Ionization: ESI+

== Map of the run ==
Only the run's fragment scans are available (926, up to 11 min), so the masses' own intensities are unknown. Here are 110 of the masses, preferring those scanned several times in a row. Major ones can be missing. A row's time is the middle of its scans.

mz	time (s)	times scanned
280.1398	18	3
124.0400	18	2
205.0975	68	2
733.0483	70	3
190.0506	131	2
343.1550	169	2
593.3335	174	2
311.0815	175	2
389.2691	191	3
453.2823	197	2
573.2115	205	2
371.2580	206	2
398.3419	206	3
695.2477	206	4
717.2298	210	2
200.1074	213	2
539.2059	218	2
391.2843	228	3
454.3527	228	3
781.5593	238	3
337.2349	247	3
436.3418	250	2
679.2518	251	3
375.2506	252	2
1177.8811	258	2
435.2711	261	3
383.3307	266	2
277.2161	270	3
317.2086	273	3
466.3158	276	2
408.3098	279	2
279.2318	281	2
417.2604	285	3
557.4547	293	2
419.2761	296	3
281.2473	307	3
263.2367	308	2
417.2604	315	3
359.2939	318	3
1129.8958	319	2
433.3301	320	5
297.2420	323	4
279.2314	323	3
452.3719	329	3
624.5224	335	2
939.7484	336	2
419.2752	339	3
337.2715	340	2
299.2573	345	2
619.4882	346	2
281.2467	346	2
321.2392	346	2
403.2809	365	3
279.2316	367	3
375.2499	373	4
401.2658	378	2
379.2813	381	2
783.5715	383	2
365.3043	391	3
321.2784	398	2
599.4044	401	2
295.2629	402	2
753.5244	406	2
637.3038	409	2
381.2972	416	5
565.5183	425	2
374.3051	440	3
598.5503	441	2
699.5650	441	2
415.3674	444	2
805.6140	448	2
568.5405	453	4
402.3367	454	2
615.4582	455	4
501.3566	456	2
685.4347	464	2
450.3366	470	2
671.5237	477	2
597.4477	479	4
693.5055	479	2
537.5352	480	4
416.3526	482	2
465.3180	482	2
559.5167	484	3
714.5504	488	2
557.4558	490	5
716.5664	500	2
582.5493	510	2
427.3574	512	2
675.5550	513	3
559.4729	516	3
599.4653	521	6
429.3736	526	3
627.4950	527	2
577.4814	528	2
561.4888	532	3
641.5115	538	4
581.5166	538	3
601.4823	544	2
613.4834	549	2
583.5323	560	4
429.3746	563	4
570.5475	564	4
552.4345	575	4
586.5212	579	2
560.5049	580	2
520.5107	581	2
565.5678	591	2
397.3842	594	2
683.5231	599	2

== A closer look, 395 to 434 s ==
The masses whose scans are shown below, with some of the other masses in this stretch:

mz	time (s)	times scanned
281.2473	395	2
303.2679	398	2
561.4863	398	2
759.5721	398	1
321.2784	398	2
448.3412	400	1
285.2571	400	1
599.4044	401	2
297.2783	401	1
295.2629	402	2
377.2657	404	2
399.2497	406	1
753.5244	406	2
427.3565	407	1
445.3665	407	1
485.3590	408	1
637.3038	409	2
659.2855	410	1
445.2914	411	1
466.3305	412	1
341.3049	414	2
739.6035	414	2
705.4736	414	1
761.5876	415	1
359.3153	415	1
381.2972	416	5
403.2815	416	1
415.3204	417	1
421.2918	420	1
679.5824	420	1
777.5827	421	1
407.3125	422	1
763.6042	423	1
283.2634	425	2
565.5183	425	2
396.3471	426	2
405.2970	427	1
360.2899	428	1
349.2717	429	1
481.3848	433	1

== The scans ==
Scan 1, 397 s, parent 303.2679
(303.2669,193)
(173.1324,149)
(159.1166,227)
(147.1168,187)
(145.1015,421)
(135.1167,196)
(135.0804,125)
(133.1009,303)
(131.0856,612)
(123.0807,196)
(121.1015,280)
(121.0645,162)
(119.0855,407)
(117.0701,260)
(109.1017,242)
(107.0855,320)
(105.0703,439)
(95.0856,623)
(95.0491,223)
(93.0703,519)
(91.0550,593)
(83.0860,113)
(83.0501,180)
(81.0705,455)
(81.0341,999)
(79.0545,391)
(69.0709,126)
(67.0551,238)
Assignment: Ion formula C21H35O+; adduct and structure open. Estimated probability 1.00.
Fragment ions:
- 303.2669: C21H35O+ precursor
- 173.1324: C13H17+ (C8H18O lost)
- 159.1166: C12H15+ (C9H20O lost)
- 147.1168: C11H15+ (C10H20O lost)
- 145.1015: C11H13+ (C10H22O lost)
- 135.0804: C9H11O+ (C12H24 lost)
- 133.1009: C10H13+ (C11H22O lost)
- 131.0856: C10H11+ (C11H24O lost)
- 123.0807: C8H11O+ (C13H24 lost)
- 121.0645: C8H9O+ (C13H26 lost)
- 119.0855: C9H11+ (C12H24O lost)
- 117.0701: C9H9+ (C12H26O lost)
- 109.1017: C8H13+ (C13H22O lost)
- 107.0855: C8H11+ (C13H24O lost)
- 105.0703: C8H9+ (C13H26O lost)
- 95.0856: C7H11+
- 95.0491: C6H7O+
- 93.0703: C7H9+
- 91.0550: C7H7+
- 83.0860: C6H11+
- 83.0501: C5H7O+
- 81.0705: C6H9+
- 81.0341: C5H5O+
- 79.0545: C6H7+
- 69.0709: C5H9+
- 67.0551: C5H7+

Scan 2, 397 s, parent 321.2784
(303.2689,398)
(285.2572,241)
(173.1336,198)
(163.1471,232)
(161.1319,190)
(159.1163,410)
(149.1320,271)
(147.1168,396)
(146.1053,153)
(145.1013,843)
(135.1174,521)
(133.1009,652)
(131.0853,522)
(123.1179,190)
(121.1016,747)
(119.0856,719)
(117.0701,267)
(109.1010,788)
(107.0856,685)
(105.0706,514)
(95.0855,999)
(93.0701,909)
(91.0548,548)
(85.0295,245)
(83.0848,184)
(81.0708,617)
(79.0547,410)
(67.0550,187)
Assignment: Ion formula C21H37O2+; adduct and structure open. Estimated probability 1.00.
Fragment ions:
- 303.2689: C21H35O+ (H2O lost)
- 285.2572: C21H33+ (2 H2O lost)
- 173.1336: C13H17+
- 161.1319: C12H17+ (C9H20O2 lost)
- 159.1163: C12H15+
- 149.1320: C11H17+ (C10H20O2 lost)
- 147.1168: C11H15+ (C10H22O2 lost)
- 145.1013: C11H13+
- 133.1009: C10H13+ (C11H24O2 lost)
- 131.0853: C10H11+
- 123.1179: C9H15+ (C12H22O2 lost)
- 119.0856: C9H11+
- 117.0701: C9H9+
- 109.1010: C8H13+
- 107.0856: C8H11+
- 105.0706: C8H9+
- 95.0855: C7H11+
- 93.0701: C7H9+
- 91.0548: C7H7+
- 85.0295: C4H5O2+
- 83.0848: C6H11+
- 81.0708: C6H9+
- 79.0547: C6H7+
- 67.0550: C5H7+

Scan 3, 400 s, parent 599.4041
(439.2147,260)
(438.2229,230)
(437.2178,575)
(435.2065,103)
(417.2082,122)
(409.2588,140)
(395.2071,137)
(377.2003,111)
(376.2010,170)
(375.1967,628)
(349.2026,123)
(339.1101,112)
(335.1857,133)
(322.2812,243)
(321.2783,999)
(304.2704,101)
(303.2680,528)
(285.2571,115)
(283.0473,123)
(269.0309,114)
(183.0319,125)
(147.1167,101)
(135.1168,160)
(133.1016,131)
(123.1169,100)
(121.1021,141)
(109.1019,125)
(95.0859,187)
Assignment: Low-mass fragments fit 133.1016 C10H13+, 123.1169 C9H15+, 109.1019 C8H13+, 95.0859 C7H11+. Formula: undetermined. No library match.

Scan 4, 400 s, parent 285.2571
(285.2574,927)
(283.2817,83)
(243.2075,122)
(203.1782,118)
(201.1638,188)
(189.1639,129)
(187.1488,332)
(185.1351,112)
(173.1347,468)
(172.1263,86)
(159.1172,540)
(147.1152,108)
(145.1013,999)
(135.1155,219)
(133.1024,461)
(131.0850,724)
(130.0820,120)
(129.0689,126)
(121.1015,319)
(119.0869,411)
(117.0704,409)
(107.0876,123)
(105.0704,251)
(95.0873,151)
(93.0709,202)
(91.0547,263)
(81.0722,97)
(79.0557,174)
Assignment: Ion formula C21H33+; adduct and structure open. May be an in-source fragment. Estimated probability 1.00.
Fragment ions:
- 285.2574: C21H33+ precursor
- 201.1638: C15H21+ (C6H12 lost)
- 189.1639: C14H21+ (C7H12 lost)
- 187.1488: C14H19+ (C7H14 lost)
- 159.1172: C12H15+ (C9H18 lost)
- 145.1013: C11H13+ (C10H20 lost)
- 133.1024: C10H13+ (C11H20 lost)
- 131.0850: C10H11+ (C11H22 lost)
- 119.0869: C9H11+ (C12H22 lost)
- 117.0704: C9H9+ (C12H24 lost)
- 105.0704: C8H9+ (C13H24 lost)
- 93.0709: C7H9+ (C14H24 lost)
- 91.0547: C7H7+ (C14H26 lost)
- 79.0557: C6H7+

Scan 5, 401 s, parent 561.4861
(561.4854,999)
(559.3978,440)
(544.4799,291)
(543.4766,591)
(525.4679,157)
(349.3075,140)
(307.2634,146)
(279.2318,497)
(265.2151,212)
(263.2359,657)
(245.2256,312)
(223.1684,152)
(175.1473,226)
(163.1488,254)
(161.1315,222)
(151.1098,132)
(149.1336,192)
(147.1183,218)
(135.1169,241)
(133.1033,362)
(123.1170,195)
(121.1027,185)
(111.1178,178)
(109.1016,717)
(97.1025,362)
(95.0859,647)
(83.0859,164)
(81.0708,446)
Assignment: Ion formula C36H65O4+; adduct and structure open. Estimated probability 0.99. Class: Fatty Acyls.
Fragment ions:
- 561.4854: C36H65O4+ precursor
- 543.4766: C36H63O3+ (H2O lost)
- 525.4679: C36H61O2+ (2 H2O lost)
- 307.2634: C20H35O2+
- 279.2318: C18H31O2+
- 265.2151: C17H29O2+
- 263.2359: C18H31O+
- 245.2256: C18H29+
- 223.1684: C14H23O2+
- 175.1473: C13H19+
- 163.1488: C12H19+
- 149.1336: C11H17+
- 147.1183: C11H15+
- 123.1170: C9H15+
- 111.1178: C8H15+
- 109.1016: C8H13+
- 97.1025: C7H13+
- 95.0859: C7H11+
- 83.0859: C6H11+
- 81.0708: C6H9+

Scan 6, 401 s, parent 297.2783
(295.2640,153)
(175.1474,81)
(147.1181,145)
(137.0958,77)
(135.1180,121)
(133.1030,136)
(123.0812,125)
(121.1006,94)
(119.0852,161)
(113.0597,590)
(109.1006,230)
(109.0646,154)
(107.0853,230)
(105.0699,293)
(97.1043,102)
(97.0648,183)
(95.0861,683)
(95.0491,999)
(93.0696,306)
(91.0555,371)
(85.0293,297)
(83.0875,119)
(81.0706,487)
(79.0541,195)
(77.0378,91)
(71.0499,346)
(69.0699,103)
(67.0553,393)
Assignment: C19H37O2+; most likely C19H36O2 as [M+H]+. No structure assigned. Estimated probability 0.80.
Fragment ions:
- 147.1181: C11H15+
- 137.0958: C9H13O+
- 123.0812: C8H11O+
- 119.0852: C9H11+
- 113.0597: C6H9O2+ (C13H28 lost)
- 109.1006: C8H13+ (C11H24O2 lost)
- 109.0646: C7H9O+
- 107.0853: C8H11+
- 105.0699: C8H9+
- 97.0648: C6H9O+
- 95.0861: C7H11+
- 95.0491: C6H7O+
- 93.0696: C7H9+
- 91.0555: C7H7+
- 85.0293: C4H5O2+
- 81.0706: C6H9+
- 79.0541: C6H7+
- 77.0378: C6H5+
- 71.0499: C4H7O+
- 69.0699: C5H9+
- 67.0553: C5H7+

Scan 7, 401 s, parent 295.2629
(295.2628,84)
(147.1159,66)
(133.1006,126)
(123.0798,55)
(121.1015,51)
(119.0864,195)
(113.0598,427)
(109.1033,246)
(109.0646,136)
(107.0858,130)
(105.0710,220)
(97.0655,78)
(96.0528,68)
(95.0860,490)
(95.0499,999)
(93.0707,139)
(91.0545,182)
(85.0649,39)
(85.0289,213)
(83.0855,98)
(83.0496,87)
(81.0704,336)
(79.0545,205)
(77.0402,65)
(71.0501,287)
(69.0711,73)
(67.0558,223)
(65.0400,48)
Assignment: Ion formula C19H35O2+; adduct and structure open. Estimated probability 1.00.
Fragment ions:
- 295.2628: C19H35O2+ precursor
- 133.1006: C10H13+
- 123.0798: C8H11O+ (C11H24O lost)
- 119.0864: C9H11+
- 113.0598: C6H9O2+ (C13H26 lost)
- 109.0646: C7H9O+ (C12H26O lost)
- 107.0858: C8H11+ (C11H24O2 lost)
- 105.0710: C8H9+
- 97.0655: C6H9O+ (C13H26O lost)
- 95.0860: C7H11+
- 95.0499: C6H7O+
- 93.0707: C7H9+
- 91.0545: C7H7+
- 85.0289: C4H5O2+
- 83.0855: C6H11+
- 83.0496: C5H7O+
- 81.0704: C6H9+
- 79.0545: C6H7+
- 77.0402: C6H5+
- 71.0501: C4H7O+
- 69.0711: C5H9+
- 65.0400: C5H5+

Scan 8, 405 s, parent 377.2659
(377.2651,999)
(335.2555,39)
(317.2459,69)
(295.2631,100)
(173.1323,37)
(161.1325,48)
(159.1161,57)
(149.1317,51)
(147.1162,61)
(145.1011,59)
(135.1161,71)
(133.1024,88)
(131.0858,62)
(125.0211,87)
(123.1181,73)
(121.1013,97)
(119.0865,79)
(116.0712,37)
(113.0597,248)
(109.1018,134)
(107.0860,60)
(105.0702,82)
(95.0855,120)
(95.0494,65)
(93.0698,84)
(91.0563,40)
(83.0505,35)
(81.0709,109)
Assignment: C21H38NaO4+; most likely C21H38O4 as [M+Na]+. No structure assigned. This scan alone may not settle the call. Estimated probability 0.91.
Fragment ions:
- 377.2651: C21H38NaO4+ precursor
- 335.2555: C19H36NaO3+ (C2H2O lost)
- 317.2459: C19H34NaO2+ (C2H4O2 lost)
- 173.1323: C13H17+
- 161.1325: C12H17+
- 145.1011: C11H13+
- 133.1024: C10H13+
- 131.0858: C10H11+
- 125.0211: C4H6NaO3+
- 123.1181: C9H15+
- 119.0865: C9H11+
- 113.0597: C6H9O2+
- 109.1018: C8H13+
- 107.0860: C8H11+
- 105.0702: C8H9+
- 95.0855: C7H11+
- 95.0494: C6H7O+
- 93.0698: C7H9+
- 83.0505: C5H7O+
- 81.0709: C6H9+
Candidates for C21H38O4 [M+Na]+, with the chance of each:
- Persenone B, CCCCCCCCCCCCCC=CC(=O)CC(O)COC(C)=O, p=32%
- 15-(2-methyl-1,3-dioxolan-2-yl)pentadec-9-en-5-yl acetate, CCCCC(CCCC=CCCCCCC1(C)OCCO1)OC(C)=O, p=6%
- not listed, p=62%

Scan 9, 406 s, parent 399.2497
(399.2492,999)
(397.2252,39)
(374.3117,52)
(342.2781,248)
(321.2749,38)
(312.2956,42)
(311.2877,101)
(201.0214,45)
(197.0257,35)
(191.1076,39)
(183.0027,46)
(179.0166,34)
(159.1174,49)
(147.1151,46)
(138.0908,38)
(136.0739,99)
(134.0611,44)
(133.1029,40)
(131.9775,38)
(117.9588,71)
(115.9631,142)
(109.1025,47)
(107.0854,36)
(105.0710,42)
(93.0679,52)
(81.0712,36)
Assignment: Appears at about the same time as scan 8, and together they fit one molecule, C21H38O4, as [M+Na]+ there and [M+2Na-H]+ here. Going by this scan only: Low-mass fragments fit 159.1174 C12H15+, 133.1029 C10H13+, 109.1025 C8H13+, 105.0710 C8H9+, 81.0712 C6H9+. Formula: undetermined. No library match.

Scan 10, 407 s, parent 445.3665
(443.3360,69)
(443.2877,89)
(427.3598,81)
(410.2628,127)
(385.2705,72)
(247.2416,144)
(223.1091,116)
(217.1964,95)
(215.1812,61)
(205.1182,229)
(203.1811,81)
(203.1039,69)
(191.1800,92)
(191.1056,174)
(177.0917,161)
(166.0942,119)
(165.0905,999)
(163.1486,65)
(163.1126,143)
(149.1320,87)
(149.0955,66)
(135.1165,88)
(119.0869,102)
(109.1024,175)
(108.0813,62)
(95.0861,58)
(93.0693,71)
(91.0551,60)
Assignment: Best ion formula, uncertain: C29H49O3+. Estimated probability 0.88. Class: Prenol lipids.
Fragment ions:
- 427.3598: C29H47O2+ (H2O lost)
- 247.2416: C18H31+ (C11H18O3 lost)
- 217.1964: C16H25+
- 215.1812: C16H23+
- 203.1811: C15H23+
- 191.1800: C14H23+
- 177.0917: C11H13O2+
- 165.0905: C10H13O2+
- 163.1486: C12H19+
- 163.1126: C11H15O+
- 149.1320: C11H17+
- 149.0955: C10H13O+
- 119.0869: C9H11+
- 109.1024: C8H13+
- 95.0861: C7H11+
- 93.0693: C7H9+
- 91.0551: C7H7+

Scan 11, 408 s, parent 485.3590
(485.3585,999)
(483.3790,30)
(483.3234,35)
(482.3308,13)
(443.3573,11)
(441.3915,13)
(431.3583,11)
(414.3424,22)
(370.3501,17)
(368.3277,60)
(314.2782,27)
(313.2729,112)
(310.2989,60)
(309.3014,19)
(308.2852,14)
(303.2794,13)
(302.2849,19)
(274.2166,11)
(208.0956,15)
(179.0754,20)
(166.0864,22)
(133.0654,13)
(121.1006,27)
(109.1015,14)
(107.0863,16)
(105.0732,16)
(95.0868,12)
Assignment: Best ion formula, uncertain: C29H50NaO4+. This ion alone may not settle the call.

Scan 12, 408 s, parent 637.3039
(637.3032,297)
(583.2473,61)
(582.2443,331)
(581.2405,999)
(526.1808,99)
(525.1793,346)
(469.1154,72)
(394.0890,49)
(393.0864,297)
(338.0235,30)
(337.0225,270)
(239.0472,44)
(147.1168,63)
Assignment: Best ion formula, uncertain: C33H51O8P2+. Estimated probability 0.58.
Fragment ions:
- 637.3032: C33H51O8P2+ precursor
- 581.2405: C29H43O8P2+ (C4H8 lost)
- 525.1793: C25H35O8P2+ (C8H16 lost)
- 469.1154: C21H27O8P2+ (C12H24 lost)
- 393.0864: C15H23O8P2+
- 147.1168: C11H15+
Candidates for C33H50O8P2 [M+H]+, with the chance of each:
- CC(C)(C)c1ccc(OP2(=O)OCC3(CO2)COP(=O)(Oc2ccc(C(C)(C)C)cc2C(C)(C)C)OC3)c(C(C)(C)C)c1, p=47%
- not listed, p=53%

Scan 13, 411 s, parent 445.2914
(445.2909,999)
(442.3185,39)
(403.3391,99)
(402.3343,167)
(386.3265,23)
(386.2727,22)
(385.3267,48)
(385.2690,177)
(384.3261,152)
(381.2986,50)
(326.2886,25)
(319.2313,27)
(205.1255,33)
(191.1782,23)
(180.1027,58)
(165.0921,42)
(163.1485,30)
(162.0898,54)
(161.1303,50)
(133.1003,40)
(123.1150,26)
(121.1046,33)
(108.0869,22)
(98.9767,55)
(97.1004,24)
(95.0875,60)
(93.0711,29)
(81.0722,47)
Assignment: Low-mass fragments fit 163.1485 C12H19+, 97.1004 C7H13+, 93.0711 C7H9+. Formula: undetermined. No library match.

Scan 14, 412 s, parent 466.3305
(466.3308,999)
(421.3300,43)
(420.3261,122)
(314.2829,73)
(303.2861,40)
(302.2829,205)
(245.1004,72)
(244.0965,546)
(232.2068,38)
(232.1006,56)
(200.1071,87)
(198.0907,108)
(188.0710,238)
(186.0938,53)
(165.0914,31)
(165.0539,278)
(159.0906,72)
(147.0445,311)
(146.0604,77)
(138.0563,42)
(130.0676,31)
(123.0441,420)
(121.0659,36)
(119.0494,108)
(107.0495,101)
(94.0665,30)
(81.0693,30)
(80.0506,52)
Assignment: Best ion formula, uncertain: C23H49NO6P+. This spectrum alone may not be enough to confirm it. Estimated probability 0.69.
Fragment ions:
- 466.3308: C23H49NO6P+ precursor
- 420.3261: C22H47NO4P+ (CH2O2 lost)
- 232.2068: C16H26N+
- 200.1071: C13H14NO+
- 165.0914: C10H13O2+
- 165.0539: C9H9O3+
- 147.0445: C9H7O2+
- 146.0604: C9H8NO+
- 138.0563: C7H8NO2+
- 123.0441: C7H7O2+
- 121.0659: C8H9O+
- 119.0494: C8H7O+
- 107.0495: C7H7O+
- 94.0665: C6H8N+
- 81.0693: C6H9+
- 80.0506: C5H6N+

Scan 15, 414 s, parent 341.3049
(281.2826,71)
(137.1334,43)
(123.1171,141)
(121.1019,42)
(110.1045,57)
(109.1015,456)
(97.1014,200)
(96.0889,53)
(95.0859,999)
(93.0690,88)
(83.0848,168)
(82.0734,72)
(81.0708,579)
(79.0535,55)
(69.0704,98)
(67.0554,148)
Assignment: Ion formula C21H41O3+; adduct and structure open. Estimated probability 0.99.
Fragment ions:
- 281.2826: C19H37O+ (C2H4O2 lost)
- 137.1334: C10H17+
- 123.1171: C9H15+
- 109.1015: C8H13+
- 97.1014: C7H13+
- 95.0859: C7H11+
- 93.0690: C7H9+
- 83.0848: C6H11+
- 81.0708: C6H9+
- 79.0535: C6H7+
- 69.0704: C5H9+
- 67.0554: C5H7+

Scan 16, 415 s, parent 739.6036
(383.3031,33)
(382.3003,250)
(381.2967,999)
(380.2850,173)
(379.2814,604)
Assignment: Ion formula C42H84NaO8+; adduct and structure open. Estimated probability 0.96.
Fragment ions:
- 381.2967: C21H42NaO4+
- 379.2814: C21H40NaO4+

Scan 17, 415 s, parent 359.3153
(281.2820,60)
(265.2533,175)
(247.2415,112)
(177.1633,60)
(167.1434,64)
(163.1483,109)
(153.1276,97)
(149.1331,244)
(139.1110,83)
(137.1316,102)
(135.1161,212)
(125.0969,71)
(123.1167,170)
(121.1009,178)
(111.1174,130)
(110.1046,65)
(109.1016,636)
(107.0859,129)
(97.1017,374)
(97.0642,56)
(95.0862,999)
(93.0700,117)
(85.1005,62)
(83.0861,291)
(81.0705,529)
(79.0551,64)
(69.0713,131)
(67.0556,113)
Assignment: C21H43O4+; most likely C21H42O4 as [M+H]+. No structure assigned. Estimated probability 0.92. Class: Fatty Acyls.
Fragment ions:
- 265.2533: C18H33O+
- 247.2415: C18H31+
- 177.1633: C13H21+
- 167.1434: C11H19O+
- 163.1483: C12H19+
- 153.1276: C10H17O+
- 149.1331: C11H17+
- 139.1110: C9H15O+
- 137.1316: C10H17+
- 125.0969: C8H13O+
- 123.1167: C9H15+
- 111.1174: C8H15+
- 109.1016: C8H13+
- 107.0859: C8H11+
- 97.1017: C7H13+
- 97.0642: C6H9O+
- 95.0862: C7H11+
- 93.0700: C7H9+
- 85.1005: C6H13+
- 83.0861: C6H11+
- 81.0705: C6H9+
- 79.0551: C6H7+
- 69.0713: C5H9+
- 67.0556: C5H7+
Candidates for C21H42O4 [M+H]+, with the chance of each:
- CCCCCCCCCCCCCCCC(O)CC(O)COC(C)=O (in silico), p=19%
- methyl 3,8-dihydroxyicosanoate, CCCCCCCCCCCCC(O)CCCCC(O)CC(=O)OC, p=3%
- not listed, p=78%

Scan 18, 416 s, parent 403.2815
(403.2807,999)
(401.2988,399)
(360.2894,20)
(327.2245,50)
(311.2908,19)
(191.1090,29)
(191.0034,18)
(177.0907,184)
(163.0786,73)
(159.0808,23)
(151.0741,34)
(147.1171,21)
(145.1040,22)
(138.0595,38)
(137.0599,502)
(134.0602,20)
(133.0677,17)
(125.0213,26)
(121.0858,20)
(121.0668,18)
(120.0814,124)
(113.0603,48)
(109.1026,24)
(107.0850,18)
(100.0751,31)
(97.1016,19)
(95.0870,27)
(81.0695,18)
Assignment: Comes out with scan 17, and the two masses fit one molecule, C21H42O4, as [M+H]+ there and [M+2Na-H]+ here. Without that clue: Low-mass fragments fit 120.0814 C8H10N+, 95.0870 C7H11+. Commonly read as 120.0814 (phenylalanine immonium), though other structures fit. Formula: undetermined. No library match.

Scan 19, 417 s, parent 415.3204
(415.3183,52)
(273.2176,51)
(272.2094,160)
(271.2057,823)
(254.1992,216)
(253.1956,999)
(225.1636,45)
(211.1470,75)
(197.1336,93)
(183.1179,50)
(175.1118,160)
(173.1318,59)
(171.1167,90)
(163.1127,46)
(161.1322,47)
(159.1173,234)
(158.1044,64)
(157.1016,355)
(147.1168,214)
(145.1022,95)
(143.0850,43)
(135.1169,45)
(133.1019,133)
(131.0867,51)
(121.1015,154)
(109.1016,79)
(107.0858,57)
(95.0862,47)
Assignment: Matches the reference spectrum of diosgenin. Formula C27H42O3, ion [M+H]+, structure CC1CCC2(OC1)OC1CC3C4CC=C5CC(O)CCC5(C)C4CCC3(C)C1C2C. Class: Lipids and lipid-like molecules > Prenol lipids.
Fragment ions:
- 415.3183: C27H43O3+ precursor
- 271.2057: C19H27O+ (C8H16O2 lost)
- 253.1956: C19H25+ (C8H18O3 lost)
- 225.1636: C17H21+ (C10H22O3 lost)
- 211.1470: C16H19+
- 197.1336: C15H17+
- 183.1179: C14H15+
- 175.1118: C12H15O+
- 173.1318: C13H17+
- 171.1167: C13H15+
- 161.1322: C12H17+
- 159.1173: C12H15+
- 157.1016: C12H13+
- 147.1168: C11H15+
- 145.1022: C11H13+
- 143.0850: C11H11+
- 133.1019: C10H13+
- 131.0867: C10H11+
- 109.1016: C8H13+
- 107.0858: C8H11+
- 95.0862: C7H11+

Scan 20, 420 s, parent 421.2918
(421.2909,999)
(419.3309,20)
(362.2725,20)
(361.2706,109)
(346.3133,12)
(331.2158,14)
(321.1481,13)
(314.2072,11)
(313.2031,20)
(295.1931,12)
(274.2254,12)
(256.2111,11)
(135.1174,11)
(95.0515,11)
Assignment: Neutral losses: C2H4O2 to 361.2706. Formula: undetermined. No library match.

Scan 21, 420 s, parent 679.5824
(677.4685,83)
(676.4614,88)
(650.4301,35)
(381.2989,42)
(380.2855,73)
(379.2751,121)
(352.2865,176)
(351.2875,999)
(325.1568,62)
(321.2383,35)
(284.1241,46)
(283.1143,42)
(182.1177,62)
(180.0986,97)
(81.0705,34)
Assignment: Best ion formula, uncertain: C40H80NaO6+. This ion alone may not settle the call. Estimated probability 0.71.
Fragment ions:
- 381.2989: C21H42NaO4+
- 351.2875: C20H40NaO3+

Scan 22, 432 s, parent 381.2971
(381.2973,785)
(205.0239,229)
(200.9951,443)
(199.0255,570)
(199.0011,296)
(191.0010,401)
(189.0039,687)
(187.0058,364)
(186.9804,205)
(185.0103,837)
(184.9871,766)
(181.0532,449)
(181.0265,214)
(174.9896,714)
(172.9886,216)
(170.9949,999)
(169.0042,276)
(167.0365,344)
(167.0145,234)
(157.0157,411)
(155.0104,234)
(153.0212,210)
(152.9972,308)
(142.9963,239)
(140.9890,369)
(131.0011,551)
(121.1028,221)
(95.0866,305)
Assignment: This mass peaks at the same time as that of scan 17, and together they fit one molecule, C21H42O4, as [M+H]+ there and [M+Na]+ here. Going by this scan only: Low-mass fragments fit 95.0866 C7H11+. Formula: undetermined. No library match.

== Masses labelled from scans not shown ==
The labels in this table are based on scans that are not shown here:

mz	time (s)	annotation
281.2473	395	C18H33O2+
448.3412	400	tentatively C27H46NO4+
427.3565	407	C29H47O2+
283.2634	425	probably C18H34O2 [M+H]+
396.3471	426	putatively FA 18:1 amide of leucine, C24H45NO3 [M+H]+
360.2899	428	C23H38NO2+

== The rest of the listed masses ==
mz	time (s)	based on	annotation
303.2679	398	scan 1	C21H35O+
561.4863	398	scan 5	C36H65O4+
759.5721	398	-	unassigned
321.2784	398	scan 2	C21H37O2+
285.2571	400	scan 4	C21H33+
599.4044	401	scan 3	unassigned
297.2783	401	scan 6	probably C19H36O2 [M+H]+
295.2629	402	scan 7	C19H35O2+
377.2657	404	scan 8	probably C21H38O4 [M+Na]+
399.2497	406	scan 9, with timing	probably [M+2Na-H]+ of the molecule that gives 377.2657 (C21H38O4)
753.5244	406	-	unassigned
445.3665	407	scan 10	tentatively C29H49O3+
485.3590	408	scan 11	tentatively C29H50NaO4+
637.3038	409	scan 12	tentatively C33H51O8P2+
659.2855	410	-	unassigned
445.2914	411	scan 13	unassigned
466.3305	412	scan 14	tentatively C23H49NO6P+
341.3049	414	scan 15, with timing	probably [M+H-H2O]+ of the molecule that gives 359.3153 (C21H42O4)
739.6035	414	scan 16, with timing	probably [2M+Na]+ of the molecule that gives 359.3153 (C21H42O4)
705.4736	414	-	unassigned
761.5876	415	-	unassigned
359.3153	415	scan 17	probably C21H42O4 [M+H]+
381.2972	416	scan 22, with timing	probably [M+Na]+ of the molecule that gives 359.3153 (C21H42O4)
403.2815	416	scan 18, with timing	probably [M+2Na-H]+ of the molecule that gives 359.3153 (C21H42O4)
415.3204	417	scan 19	putatively diosgenin, C27H42O3 [M+H]+
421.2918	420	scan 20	unassigned
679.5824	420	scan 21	tentatively C40H80NaO6+
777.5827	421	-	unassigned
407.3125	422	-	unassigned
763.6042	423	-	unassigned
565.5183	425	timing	probably [2M+H]+ of the molecule that gives 283.2634 (C18H34O2)
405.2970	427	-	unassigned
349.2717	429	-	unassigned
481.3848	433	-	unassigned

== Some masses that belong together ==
- At 404 s, 2 masses probably come from one molecule, C21H38O4: 377.2657 [M+Na]+ and 399.2497 [M+2Na-H]+.
- At 415 s, 5 masses probably come from one molecule, C21H42O4: 359.3153 [M+H]+, 381.2972 [M+Na]+, 341.3049 [M+H-H2O]+, 403.2815 [M+2Na-H]+ and 739.6035 [2M+Na]+.
- At 425 s, 2 masses probably come from one molecule, C18H34O2: 283.2634 [M+H]+ and 565.5183 [2M+H]+.